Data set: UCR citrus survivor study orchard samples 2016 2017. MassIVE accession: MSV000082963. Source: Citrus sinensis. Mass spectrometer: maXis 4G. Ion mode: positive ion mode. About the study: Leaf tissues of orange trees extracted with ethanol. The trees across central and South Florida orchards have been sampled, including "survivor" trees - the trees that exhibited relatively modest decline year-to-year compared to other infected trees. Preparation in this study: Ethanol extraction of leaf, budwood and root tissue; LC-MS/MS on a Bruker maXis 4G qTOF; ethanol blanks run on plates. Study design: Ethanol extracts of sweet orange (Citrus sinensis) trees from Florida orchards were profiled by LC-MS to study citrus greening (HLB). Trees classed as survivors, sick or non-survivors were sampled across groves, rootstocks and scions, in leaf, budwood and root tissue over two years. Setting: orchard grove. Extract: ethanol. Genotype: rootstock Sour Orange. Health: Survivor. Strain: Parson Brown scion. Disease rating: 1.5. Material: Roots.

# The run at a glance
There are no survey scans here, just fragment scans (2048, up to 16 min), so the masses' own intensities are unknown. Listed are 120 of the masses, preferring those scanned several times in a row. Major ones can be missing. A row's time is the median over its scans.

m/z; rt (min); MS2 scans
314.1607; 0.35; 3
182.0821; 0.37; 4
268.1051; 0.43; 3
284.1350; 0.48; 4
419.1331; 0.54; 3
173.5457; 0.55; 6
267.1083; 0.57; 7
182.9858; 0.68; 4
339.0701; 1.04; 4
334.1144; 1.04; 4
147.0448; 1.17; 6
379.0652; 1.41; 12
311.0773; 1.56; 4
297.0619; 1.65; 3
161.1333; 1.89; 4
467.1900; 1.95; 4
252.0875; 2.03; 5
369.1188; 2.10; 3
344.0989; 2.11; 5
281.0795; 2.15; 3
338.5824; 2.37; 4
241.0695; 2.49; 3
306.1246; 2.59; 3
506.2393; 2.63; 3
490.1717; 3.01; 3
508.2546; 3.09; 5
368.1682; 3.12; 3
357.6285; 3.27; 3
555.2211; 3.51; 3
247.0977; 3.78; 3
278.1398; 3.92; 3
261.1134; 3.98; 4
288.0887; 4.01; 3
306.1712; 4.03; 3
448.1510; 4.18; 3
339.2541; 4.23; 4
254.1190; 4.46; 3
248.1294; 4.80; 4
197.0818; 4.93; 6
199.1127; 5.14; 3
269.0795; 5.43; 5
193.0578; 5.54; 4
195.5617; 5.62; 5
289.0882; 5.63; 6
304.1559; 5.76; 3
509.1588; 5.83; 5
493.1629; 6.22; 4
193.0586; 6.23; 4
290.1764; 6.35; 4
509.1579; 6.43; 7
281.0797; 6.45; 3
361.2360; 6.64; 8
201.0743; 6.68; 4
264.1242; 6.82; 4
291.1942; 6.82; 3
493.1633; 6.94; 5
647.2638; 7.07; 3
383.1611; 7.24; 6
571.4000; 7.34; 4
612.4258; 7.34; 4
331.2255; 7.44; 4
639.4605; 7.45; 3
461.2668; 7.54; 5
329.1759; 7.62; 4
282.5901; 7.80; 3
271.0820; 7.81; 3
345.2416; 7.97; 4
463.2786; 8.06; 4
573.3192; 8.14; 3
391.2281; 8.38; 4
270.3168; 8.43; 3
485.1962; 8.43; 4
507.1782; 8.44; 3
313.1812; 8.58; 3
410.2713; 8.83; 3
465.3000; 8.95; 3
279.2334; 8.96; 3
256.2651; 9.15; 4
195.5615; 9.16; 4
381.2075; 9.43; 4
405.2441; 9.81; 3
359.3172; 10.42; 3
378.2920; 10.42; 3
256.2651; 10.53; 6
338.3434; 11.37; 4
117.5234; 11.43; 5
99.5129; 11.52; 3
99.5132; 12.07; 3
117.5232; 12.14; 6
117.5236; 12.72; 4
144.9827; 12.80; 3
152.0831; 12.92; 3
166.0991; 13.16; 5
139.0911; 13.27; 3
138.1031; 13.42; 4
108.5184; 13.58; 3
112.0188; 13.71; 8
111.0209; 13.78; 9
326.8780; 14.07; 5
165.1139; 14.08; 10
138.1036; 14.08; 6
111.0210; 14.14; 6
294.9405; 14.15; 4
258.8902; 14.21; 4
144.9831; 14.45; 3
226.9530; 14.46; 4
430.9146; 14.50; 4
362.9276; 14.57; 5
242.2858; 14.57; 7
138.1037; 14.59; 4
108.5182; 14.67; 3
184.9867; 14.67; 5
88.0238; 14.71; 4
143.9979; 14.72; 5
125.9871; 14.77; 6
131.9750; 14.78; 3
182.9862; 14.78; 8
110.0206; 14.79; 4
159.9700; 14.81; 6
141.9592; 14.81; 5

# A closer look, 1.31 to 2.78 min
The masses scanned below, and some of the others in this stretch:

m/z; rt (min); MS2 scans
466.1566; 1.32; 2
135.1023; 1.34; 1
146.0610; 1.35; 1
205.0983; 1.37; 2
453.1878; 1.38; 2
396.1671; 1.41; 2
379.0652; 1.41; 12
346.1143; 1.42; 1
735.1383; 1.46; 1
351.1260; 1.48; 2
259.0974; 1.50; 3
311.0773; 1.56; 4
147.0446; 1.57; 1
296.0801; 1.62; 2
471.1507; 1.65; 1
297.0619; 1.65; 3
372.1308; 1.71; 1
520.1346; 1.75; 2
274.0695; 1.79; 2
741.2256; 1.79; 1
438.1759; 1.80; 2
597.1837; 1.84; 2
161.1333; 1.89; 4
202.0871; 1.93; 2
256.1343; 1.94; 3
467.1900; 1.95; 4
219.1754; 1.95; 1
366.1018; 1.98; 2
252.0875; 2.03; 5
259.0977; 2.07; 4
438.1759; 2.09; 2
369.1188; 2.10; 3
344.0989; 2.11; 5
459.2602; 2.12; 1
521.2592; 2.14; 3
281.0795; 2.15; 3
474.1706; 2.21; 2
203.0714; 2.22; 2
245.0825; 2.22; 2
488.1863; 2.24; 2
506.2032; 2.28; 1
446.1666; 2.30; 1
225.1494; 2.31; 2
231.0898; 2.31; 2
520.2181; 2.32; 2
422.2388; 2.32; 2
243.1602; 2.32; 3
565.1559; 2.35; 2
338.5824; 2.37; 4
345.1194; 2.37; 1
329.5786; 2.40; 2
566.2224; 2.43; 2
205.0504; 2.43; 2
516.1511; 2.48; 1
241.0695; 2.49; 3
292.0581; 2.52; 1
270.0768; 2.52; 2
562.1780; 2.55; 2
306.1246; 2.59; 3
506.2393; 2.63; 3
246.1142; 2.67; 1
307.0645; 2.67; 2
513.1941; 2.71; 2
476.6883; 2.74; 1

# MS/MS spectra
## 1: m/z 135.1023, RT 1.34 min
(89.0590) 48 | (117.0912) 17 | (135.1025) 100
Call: Tentatively 2-(2-Ethoxyethoxy)ethanol, CCOCCOCCO (C6H14O3, [M+H]+).
Peak assignments: 89.0590 C4H9O2+ (loss of C2H6O); 117.0912 C6H13O2+ (loss of H2O); 135.1025 C6H15O3+ (precursor)
Ranked candidates for C6H14O3 [M+H]+: 2-(2-Ethoxyethoxy)ethanol, CCOCCOCCO (64%); not listed (36%)

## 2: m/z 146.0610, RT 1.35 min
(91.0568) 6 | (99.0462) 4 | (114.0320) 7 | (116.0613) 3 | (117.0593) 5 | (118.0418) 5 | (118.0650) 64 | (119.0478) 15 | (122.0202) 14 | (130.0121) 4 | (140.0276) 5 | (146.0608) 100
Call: Composition C9H8NO+; not identified further. Possibly formed in the source.
Peak assignments: 118.0650 C8H8N+ (loss of CO); 146.0608 C9H8NO+ (precursor)

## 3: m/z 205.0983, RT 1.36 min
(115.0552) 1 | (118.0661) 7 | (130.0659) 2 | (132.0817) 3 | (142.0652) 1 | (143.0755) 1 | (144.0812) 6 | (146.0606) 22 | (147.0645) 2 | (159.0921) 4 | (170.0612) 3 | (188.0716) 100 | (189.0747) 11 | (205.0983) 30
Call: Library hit: Tryptophan; C11H12N2O2; [M+H]+; NC(Cc1c[nH]c2ccccc12)C(=O)O. Alternative with the same formula: O=C(O)CNCc1c[nH]c2ccccc12.
Peak assignments: 118.0661 C8H8N+ (loss of C3H5NO2); 132.0817 C9H10N+ (loss of C2H3NO2); 144.0812 C10H10N+ (loss of CH3NO2); 146.0606 C9H8NO+ (loss of C2H5NO); 159.0921 C10H11N2+ (loss of CH2O2); 170.0612 C11H8NO+ (loss of H2O + NH3); 188.0716 C11H10NO2+ (loss of NH3); 205.0983 C11H13N2O2+ (precursor)

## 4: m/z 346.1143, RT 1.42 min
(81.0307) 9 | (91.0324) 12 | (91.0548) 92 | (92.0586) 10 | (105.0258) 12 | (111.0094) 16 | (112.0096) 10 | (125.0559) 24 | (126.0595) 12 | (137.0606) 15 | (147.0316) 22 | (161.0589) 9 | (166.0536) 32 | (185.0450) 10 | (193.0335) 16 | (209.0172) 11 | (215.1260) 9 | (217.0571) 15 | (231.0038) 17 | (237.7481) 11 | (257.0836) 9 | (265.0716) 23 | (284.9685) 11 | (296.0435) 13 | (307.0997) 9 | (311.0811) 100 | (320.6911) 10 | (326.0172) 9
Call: Precursor loses H2O + NH3 to 311.0811, C6H12O6 to 166.0536. Small ions: 111.0094 C5H3O3+, 91.0548 C7H7+. Commonly read as 91.0548 (benzyl or tropylium), though other structures fit.

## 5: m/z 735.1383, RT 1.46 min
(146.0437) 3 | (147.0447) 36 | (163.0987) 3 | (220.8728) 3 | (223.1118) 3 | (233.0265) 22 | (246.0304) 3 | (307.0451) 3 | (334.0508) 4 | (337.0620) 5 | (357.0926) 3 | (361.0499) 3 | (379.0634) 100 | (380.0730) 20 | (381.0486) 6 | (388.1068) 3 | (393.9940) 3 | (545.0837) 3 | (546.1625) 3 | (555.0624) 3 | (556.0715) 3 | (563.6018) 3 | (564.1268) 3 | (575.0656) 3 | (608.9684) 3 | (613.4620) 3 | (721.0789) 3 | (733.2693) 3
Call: Composition C30H32NaO20+; not identified further.
Peak assignments: 147.0447 C9H7O2+; 381.0486 C16H13O11+

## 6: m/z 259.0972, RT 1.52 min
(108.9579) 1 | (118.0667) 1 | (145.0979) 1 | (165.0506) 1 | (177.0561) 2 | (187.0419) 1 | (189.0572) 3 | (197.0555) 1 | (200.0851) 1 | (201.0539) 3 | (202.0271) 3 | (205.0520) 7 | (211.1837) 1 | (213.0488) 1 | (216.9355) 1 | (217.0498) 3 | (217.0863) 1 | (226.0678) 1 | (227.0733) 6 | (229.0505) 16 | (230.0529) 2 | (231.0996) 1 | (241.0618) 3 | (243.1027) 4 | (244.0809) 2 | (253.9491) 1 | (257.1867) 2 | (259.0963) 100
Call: Composition C15H15O4+; not identified further.
Peak assignments: 177.0561 C10H9O3+ (loss of C5H6O); 189.0572 C11H9O3+ (loss of C4H6O); 205.0520 C11H9O4+ (loss of C4H6); 217.0498 C12H9O4+ (loss of C3H6); 217.0863 C13H13O3+ (loss of C2H2O); 227.0733 C14H11O3+ (loss of CH4O); 229.0505 C13H9O4+ (loss of C2H6); 259.0963 C15H15O4+ (precursor)

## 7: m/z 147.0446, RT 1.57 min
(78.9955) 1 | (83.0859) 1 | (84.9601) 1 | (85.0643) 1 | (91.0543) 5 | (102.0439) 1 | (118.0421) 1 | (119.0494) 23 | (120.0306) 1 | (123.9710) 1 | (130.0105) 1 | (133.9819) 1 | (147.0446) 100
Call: Composition C9H7O2+; not identified further.
Peak assignments: 91.0543 C7H7+ (loss of C2O2); 119.0494 C8H7O+ (loss of CO); 147.0446 C9H7O2+ (precursor)

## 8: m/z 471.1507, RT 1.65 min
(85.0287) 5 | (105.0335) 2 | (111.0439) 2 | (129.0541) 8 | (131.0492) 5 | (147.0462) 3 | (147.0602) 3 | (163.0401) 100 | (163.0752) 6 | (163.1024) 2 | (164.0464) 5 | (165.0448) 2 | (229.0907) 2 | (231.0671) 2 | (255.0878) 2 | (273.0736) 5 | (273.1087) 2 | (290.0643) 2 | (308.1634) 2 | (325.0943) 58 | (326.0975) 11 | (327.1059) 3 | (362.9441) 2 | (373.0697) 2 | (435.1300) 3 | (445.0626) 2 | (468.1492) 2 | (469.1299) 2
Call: C21H27O12+; most likely C21H26O12 as [M+H]+. No structure assigned.
Peak assignments: 85.0287 C4H5O2+; 129.0541 C6H9O3+; 131.0492 C9H7O+; 163.0401 C9H7O3+; 163.0752 C10H11O2+; 325.0943 C15H17O8+
Ranked candidates for C21H26O12 [M+H]+: CC1OC(OCC2OC(Oc3ccc4ccc(=O)oc4c3)C(O)C(O)C2O)C(O)C(O)C1O (43%); CC1OC(OC2C(Oc3ccc4ccc(=O)oc4c3)OC(CO)C(O)C2O)C(O)C(O)C1O (6%); not listed (51%)

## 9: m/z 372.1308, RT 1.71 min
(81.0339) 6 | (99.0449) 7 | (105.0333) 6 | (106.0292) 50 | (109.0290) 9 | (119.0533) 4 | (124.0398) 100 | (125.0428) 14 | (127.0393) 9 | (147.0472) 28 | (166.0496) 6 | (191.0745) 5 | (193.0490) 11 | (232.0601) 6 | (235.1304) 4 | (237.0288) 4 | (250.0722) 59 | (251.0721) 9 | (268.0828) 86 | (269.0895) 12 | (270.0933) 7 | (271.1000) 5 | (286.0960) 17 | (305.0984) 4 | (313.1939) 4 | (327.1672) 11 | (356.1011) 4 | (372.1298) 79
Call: C16H22NO9+; most likely C16H21NO9 as [M+H]+. No structure assigned.
Peak assignments: 81.0339 C5H5O+; 99.0449 C5H7O2+; 105.0333 C7H5O+; 106.0292 C6H4NO+; 109.0290 C6H5O2+; 124.0398 C6H6NO2+; 127.0393 C6H7O3+; 166.0496 C8H8NO3+; 193.0490 C10H9O4+; 250.0722 C12H12NO5+; 268.0828 C12H14NO6+; 269.0895 C9H17O9+; 286.0960 C12H16NO7+ (loss of C4H6O2); 356.1011 C15H18NO9+ (loss of CH4); 372.1298 C16H22NO9+ (precursor)
Ranked candidates for C16H21NO9 [M+H]+: CC(C)(OC1OC(COC(=O)c2cccnc2)C(O)C(O)C1O)C(=O)O (in silico) (13%); not listed (87%)

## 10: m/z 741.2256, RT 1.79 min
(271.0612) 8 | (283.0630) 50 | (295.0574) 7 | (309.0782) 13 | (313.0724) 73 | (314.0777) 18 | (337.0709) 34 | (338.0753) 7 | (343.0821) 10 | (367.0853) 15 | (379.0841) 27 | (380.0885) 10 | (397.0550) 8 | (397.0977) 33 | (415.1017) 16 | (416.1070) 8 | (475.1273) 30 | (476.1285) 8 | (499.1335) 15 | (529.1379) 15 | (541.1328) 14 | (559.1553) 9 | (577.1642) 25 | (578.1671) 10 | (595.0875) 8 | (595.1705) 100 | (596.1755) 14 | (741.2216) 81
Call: C33H41O19+; most likely C33H40O19 as [M+H]+. No structure assigned.
Peak assignments: 271.0612 C15H11O5+; 283.0630 C16H11O5+; 309.0782 C18H13O5+; 313.0724 C17H13O6+; 337.0709 C19H13O6+; 343.0821 C18H15O7+; 367.0853 C20H15O7+; 379.0841 C21H15O7+; 397.0977 C14H21O13+; 415.1017 C21H19O9+; 475.1273 C23H23O11+; 499.1335 C18H27O16+; 529.1379 C26H25O12+; 559.1553 C20H31O18+; 577.1642 C20H33O19+; 595.1705 C27H31O15+; 741.2216 C33H41O19+ (precursor)

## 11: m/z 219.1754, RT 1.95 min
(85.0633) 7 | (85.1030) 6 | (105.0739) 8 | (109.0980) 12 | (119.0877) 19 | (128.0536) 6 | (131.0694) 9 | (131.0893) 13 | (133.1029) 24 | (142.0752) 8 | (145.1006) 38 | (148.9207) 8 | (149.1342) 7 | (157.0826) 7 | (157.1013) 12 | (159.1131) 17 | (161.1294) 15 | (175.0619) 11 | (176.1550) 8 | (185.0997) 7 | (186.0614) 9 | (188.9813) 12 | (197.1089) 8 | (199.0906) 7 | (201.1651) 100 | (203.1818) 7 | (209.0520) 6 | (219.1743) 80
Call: Composition C15H23O+; not identified further.
Peak assignments: 85.1030 C6H13+; 133.1029 C10H13+ (loss of C5H10O); 145.1006 C11H13+ (loss of C4H10O); 149.1342 C11H17+ (loss of C4H6O); 157.1013 C12H13+; 201.1651 C15H21+ (loss of H2O); 219.1743 C15H23O+ (precursor)

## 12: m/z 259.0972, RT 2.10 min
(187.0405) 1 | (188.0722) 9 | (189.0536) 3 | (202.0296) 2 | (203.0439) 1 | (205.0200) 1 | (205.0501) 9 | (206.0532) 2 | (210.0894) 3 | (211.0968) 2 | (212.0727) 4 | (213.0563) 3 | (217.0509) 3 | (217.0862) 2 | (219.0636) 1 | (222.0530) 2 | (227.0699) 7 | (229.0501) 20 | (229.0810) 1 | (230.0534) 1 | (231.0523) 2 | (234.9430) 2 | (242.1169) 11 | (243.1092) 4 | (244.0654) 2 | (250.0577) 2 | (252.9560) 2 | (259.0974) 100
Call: C15H15O4+; most likely C15H14O4 as [M+H]+. No structure assigned.
Peak assignments: 187.0405 C11H7O3+ (loss of C4H8O); 205.0501 C11H9O4+ (loss of C4H6); 213.0563 C13H9O3+ (loss of C2H6O); 217.0509 C12H9O4+ (loss of C3H6); 217.0862 C13H13O3+ (loss of C2H2O); 227.0699 C14H11O3+ (loss of CH4O); 229.0501 C13H9O4+ (loss of C2H6); 259.0974 C15H15O4+ (precursor)
Ranked candidates for C15H14O4 [M+H]+: 5-Methoxyseselin, COc1cc2c(c3oc(=O)ccc13)C=CC(C)(C)O2 (5%); Xanthoxyletin, COc1c2c(cc3oc(=O)ccc13)OC(C)(C)C=C2 (5%); not listed (90%)

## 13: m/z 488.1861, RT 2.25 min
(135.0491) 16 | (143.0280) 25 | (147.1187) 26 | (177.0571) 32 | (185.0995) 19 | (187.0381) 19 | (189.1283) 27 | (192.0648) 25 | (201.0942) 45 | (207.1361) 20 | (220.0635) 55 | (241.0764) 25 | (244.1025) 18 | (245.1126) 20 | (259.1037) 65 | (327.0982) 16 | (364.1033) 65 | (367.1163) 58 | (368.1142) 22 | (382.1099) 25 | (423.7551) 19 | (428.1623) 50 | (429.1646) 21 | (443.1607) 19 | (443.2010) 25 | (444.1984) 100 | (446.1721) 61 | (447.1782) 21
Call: Precursor loses CO2 to 444.1984. Small ions: 147.1187 C11H15+.

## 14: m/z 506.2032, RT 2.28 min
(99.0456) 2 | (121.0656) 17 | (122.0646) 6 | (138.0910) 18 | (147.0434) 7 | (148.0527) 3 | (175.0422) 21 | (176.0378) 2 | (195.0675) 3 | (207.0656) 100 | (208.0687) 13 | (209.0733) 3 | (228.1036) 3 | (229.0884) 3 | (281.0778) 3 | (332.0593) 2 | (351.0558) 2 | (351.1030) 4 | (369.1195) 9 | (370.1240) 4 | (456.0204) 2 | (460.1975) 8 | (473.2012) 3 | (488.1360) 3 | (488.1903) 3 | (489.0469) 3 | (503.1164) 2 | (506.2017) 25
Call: C25H32NO10+; most likely C25H31NO10 as [M+H]+. No structure assigned.
Peak assignments: 121.0656 C8H9O+; 138.0910 C8H12NO+; 207.0656 C11H11O4+; 369.1195 C17H21O9+; 460.1975 C24H30NO8+ (loss of CH2O2); 506.2017 C25H32NO10+ (precursor)
Ranked candidates for C25H31NO10 [M+H]+: COc1cc(C=CC(=O)OCC2OC(Oc3ccc(CCN)cc3)C(O)C(O)C2O)cc(OC)c1O (in silico) (19%); not listed (81%)

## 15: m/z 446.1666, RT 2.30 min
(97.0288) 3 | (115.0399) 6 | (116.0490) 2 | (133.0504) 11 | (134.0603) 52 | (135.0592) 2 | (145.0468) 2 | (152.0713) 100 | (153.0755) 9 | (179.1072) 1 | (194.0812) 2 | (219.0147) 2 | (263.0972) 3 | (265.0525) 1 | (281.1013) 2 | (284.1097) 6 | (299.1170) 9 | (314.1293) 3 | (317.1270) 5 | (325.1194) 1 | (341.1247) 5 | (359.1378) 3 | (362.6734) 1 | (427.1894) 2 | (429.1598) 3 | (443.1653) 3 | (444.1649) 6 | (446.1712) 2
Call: C19H28NO11+; most likely C19H27NO11 as [M+H]+. No structure assigned.
Peak assignments: 115.0399 C5H7O3+; 133.0504 C5H9O4+; 134.0603 C8H8NO+; 152.0713 C8H10NO2+; 341.1247 C16H21O8+
Ranked candidates for C19H27NO11 [M+H]+: Lucuminamide, NC(=O)C(OC1OC(COC2OCC(O)C(O)C2O)C(O)C(O)C1O)c1ccccc1 (7%); CNc1ccccc1C(=O)OC1OC(COC2OCC(O)C(O)C2O)C(O)C(O)C1O (in silico) (5%); CNc1ccccc1C(=O)OC1OC(COC2OCC(O)(CO)C2O)C(O)C(O)C1O (in silico) (3%); not listed (85%)

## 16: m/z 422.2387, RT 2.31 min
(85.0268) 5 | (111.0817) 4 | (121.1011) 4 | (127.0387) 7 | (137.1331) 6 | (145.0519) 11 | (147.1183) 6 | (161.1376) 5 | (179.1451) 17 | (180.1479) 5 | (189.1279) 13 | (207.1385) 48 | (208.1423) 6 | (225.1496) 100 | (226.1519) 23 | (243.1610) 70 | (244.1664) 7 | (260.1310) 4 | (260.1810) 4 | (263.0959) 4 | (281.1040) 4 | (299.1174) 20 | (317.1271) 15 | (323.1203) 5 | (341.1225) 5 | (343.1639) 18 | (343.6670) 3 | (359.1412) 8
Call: C19H36NO9+; most likely C19H32O9 as [M+NH4]+. No structure assigned.
Peak assignments: 127.0387 C6H7O3+; 137.1331 C10H17+; 147.1183 C11H15+; 179.1451 C12H19O+; 189.1279 C13H17O+; 207.1385 C13H19O2+; 225.1496 C13H21O3+; 243.1610 C13H23O4+

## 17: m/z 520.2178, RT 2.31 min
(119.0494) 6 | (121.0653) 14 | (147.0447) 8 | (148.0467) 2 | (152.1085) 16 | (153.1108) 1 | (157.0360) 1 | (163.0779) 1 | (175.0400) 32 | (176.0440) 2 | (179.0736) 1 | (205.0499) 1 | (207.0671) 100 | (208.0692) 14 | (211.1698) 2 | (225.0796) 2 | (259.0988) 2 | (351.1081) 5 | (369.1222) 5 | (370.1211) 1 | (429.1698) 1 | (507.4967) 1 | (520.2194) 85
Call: C26H34NO10+; most likely C26H33NO10 as [M+H]+. No structure assigned.
Peak assignments: 119.0494 C8H7O+; 121.0653 C8H9O+; 147.0447 C9H7O2+; 152.1085 C9H14NO+; 175.0400 C10H7O3+; 207.0671 C11H11O4+; 351.1081 C17H19O8+; 369.1222 C17H21O9+; 520.2194 C26H34NO10+ (precursor)
Ranked candidates for C26H33NO10 [M+H]+: CNCCc1ccc(OC2OC(COC(=O)C=Cc3cc(OC)c(O)c(OC)c3)C(O)C(O)C2O)cc1 (in silico) (21%); not listed (79%)

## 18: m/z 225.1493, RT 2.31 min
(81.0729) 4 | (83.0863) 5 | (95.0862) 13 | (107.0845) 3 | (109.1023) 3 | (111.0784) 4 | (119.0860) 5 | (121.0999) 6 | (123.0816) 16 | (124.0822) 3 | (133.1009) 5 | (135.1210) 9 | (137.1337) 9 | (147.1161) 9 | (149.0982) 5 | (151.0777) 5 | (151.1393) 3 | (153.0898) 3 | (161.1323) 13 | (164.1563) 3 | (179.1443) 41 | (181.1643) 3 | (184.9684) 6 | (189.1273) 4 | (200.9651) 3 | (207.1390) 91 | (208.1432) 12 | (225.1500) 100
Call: Composition C13H21O3+; not identified further.
Peak assignments: 83.0863 C6H11+; 95.0862 C7H11+; 119.0860 C9H11+; 123.0816 C8H11O+; 133.1009 C10H13+ (loss of C3H8O3); 137.1337 C10H17+ (loss of C3H4O3); 149.0982 C10H13O+ (loss of C3H8O2); 161.1323 C12H17+ (loss of CH2O2 + H2O); 179.1443 C12H19O+ (loss of CH2O2); 189.1273 C13H17O+ (loss of 2 H2O); 207.1390 C13H19O2+ (loss of H2O); 225.1500 C13H21O3+ (precursor)

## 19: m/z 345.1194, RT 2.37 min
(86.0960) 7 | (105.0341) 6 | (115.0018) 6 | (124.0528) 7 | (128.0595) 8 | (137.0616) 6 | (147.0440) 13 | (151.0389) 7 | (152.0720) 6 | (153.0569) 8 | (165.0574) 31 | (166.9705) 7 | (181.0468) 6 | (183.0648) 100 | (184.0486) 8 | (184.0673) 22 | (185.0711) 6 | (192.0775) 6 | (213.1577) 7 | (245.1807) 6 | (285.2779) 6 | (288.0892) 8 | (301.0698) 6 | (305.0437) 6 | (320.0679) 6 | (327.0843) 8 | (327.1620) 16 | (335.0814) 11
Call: Tentative composition C15H21O9+. This scan alone may not settle the call.
Peak assignments: 105.0341 C7H5O+; 115.0018 C4H3O4+; 137.0616 C8H9O2+; 147.0440 C9H7O2+; 151.0389 C8H7O3+; 153.0569 C8H9O3+; 183.0648 C9H11O4+

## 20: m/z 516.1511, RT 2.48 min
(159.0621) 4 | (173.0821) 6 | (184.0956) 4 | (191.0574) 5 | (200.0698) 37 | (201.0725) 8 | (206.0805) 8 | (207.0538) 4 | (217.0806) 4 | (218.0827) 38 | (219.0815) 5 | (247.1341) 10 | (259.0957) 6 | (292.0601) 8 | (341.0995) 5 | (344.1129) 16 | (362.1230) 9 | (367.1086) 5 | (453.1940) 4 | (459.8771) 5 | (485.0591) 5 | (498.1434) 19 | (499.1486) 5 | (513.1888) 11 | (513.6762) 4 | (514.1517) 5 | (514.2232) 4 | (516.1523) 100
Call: Formula candidates: C25H26NO11+ 0.64; C23H27NNaO11+ 0.09. If C25H26NO11+: assigned product ions: 498.1434 C25H24NO10+, 344.1129 C18H18NO6+, 292.0601 C17H10NO4+, 259.0957 C15H15O4+, 247.1341 C15H19O3+, 219.0815 C16H11O+, 218.0827 C12H12NO3+, 206.0805 C11H12NO3+, 191.0574 C7H11O6+, 173.0821 C8H13O4+. Precursor loses H2O to 498.1434.

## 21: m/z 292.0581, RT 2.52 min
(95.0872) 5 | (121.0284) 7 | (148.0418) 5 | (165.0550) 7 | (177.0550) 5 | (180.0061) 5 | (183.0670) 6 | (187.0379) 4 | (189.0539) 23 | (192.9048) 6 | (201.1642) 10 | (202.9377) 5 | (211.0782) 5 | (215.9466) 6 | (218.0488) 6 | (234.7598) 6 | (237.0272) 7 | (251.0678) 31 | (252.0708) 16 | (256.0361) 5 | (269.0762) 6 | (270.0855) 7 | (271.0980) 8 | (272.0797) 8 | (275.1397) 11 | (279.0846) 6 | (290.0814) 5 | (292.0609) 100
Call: Tentative composition C15H11NNaO4+. Another ion of the same compound would help confirm this.

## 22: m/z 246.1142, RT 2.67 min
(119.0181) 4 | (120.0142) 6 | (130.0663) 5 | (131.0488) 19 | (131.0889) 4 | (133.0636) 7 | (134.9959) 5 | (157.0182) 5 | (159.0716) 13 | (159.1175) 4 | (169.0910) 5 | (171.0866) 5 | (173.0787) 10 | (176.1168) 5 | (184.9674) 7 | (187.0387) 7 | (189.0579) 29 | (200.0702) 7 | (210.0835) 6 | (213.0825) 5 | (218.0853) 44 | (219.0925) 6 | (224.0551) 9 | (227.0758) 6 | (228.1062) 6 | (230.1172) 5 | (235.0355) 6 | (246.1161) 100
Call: Tentative composition C14H16NO3+. This scan alone may not settle the call.

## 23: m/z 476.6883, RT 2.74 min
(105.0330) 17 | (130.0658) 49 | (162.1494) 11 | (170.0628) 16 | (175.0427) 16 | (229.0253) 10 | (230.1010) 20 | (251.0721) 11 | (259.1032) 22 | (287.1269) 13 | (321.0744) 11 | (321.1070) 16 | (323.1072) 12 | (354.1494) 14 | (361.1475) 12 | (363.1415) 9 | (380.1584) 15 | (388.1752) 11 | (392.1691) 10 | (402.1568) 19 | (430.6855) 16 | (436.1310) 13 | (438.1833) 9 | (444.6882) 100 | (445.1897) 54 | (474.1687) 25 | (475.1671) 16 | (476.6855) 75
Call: Precursor loses CH2O2 to 430.6855. Small ions: 162.1494 C8H20NO2+, 130.0658 C9H8N+. Commonly read as 130.0658 (indole methylene), though other structures fit.

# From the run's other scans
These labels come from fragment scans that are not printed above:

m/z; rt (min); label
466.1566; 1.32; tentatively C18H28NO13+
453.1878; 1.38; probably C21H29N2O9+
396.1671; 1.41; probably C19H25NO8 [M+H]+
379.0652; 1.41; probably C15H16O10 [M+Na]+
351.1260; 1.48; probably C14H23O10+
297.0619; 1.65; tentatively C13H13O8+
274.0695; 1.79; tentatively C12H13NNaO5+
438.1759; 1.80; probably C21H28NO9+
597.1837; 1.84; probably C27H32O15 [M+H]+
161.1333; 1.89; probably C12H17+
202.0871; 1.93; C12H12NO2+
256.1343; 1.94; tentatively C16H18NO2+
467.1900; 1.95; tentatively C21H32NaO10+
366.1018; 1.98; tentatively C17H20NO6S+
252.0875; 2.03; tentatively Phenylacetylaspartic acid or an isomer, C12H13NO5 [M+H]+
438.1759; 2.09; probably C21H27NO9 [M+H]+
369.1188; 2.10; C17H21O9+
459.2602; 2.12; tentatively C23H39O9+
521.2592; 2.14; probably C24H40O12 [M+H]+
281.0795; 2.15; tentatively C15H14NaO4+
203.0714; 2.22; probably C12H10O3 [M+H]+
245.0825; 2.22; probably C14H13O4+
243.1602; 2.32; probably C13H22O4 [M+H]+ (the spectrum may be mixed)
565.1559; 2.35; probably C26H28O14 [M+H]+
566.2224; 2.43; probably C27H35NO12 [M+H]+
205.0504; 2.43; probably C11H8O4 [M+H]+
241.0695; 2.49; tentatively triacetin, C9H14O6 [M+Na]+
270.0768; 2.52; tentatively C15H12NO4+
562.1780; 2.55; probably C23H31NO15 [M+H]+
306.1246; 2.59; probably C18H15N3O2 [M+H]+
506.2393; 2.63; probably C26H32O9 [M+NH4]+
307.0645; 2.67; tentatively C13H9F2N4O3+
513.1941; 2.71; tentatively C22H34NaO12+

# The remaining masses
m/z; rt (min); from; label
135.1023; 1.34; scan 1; tentatively 2-(2-Ethoxyethoxy)ethanol, C6H14O3 [M+H]+, usually a lab contaminant
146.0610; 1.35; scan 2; C9H8NO+
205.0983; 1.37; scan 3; putatively Tryptophan or an isomer, C11H12N2O2 [M+H]+
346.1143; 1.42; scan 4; not assigned
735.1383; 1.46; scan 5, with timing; probably [2M+Na]+ of the molecule that gives 379.0652 (C15H16O10)
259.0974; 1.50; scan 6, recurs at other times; C15H15O4+ (perhaps background, or a peak's tail)
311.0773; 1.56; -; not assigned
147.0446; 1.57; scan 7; C9H7O2+
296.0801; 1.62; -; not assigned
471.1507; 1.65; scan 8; probably C21H26O12 [M+H]+
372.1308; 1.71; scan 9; probably C16H21NO9 [M+H]+
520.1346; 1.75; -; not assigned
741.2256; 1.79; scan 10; probably C33H40O19 [M+H]+
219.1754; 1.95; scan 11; C15H23O+
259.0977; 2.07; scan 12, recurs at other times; probably C15H14O4 [M+H]+ (perhaps background, or a peak's tail)
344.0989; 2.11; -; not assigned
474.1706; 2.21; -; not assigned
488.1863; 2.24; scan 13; not assigned
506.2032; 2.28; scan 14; probably C25H31NO10 [M+H]+
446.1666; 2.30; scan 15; probably C19H27NO11 [M+H]+
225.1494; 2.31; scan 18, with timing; probably [M+H-H2O]+ of the molecule that gives 243.1602 (C13H22O4)
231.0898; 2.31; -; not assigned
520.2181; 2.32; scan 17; probably C26H33NO10 [M+H]+
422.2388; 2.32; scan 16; probably C19H32O9 [M+NH4]+
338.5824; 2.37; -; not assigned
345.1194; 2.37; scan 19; tentatively C15H21O9+
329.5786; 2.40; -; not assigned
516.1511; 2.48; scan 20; not assigned
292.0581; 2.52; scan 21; tentatively C15H11NNaO4+
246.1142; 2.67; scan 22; tentatively C14H16NO3+
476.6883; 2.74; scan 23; not assigned

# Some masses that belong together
- At 1.41 min, 2 masses probably come from one molecule, C15H16O10: 379.0652 [M+Na]+ and 735.1383 [2M+Na]+.
- At 2.32 min, 2 masses probably come from one molecule, C13H22O4: 243.1602 [M+H]+ and 225.1494 [M+H-H2O]+.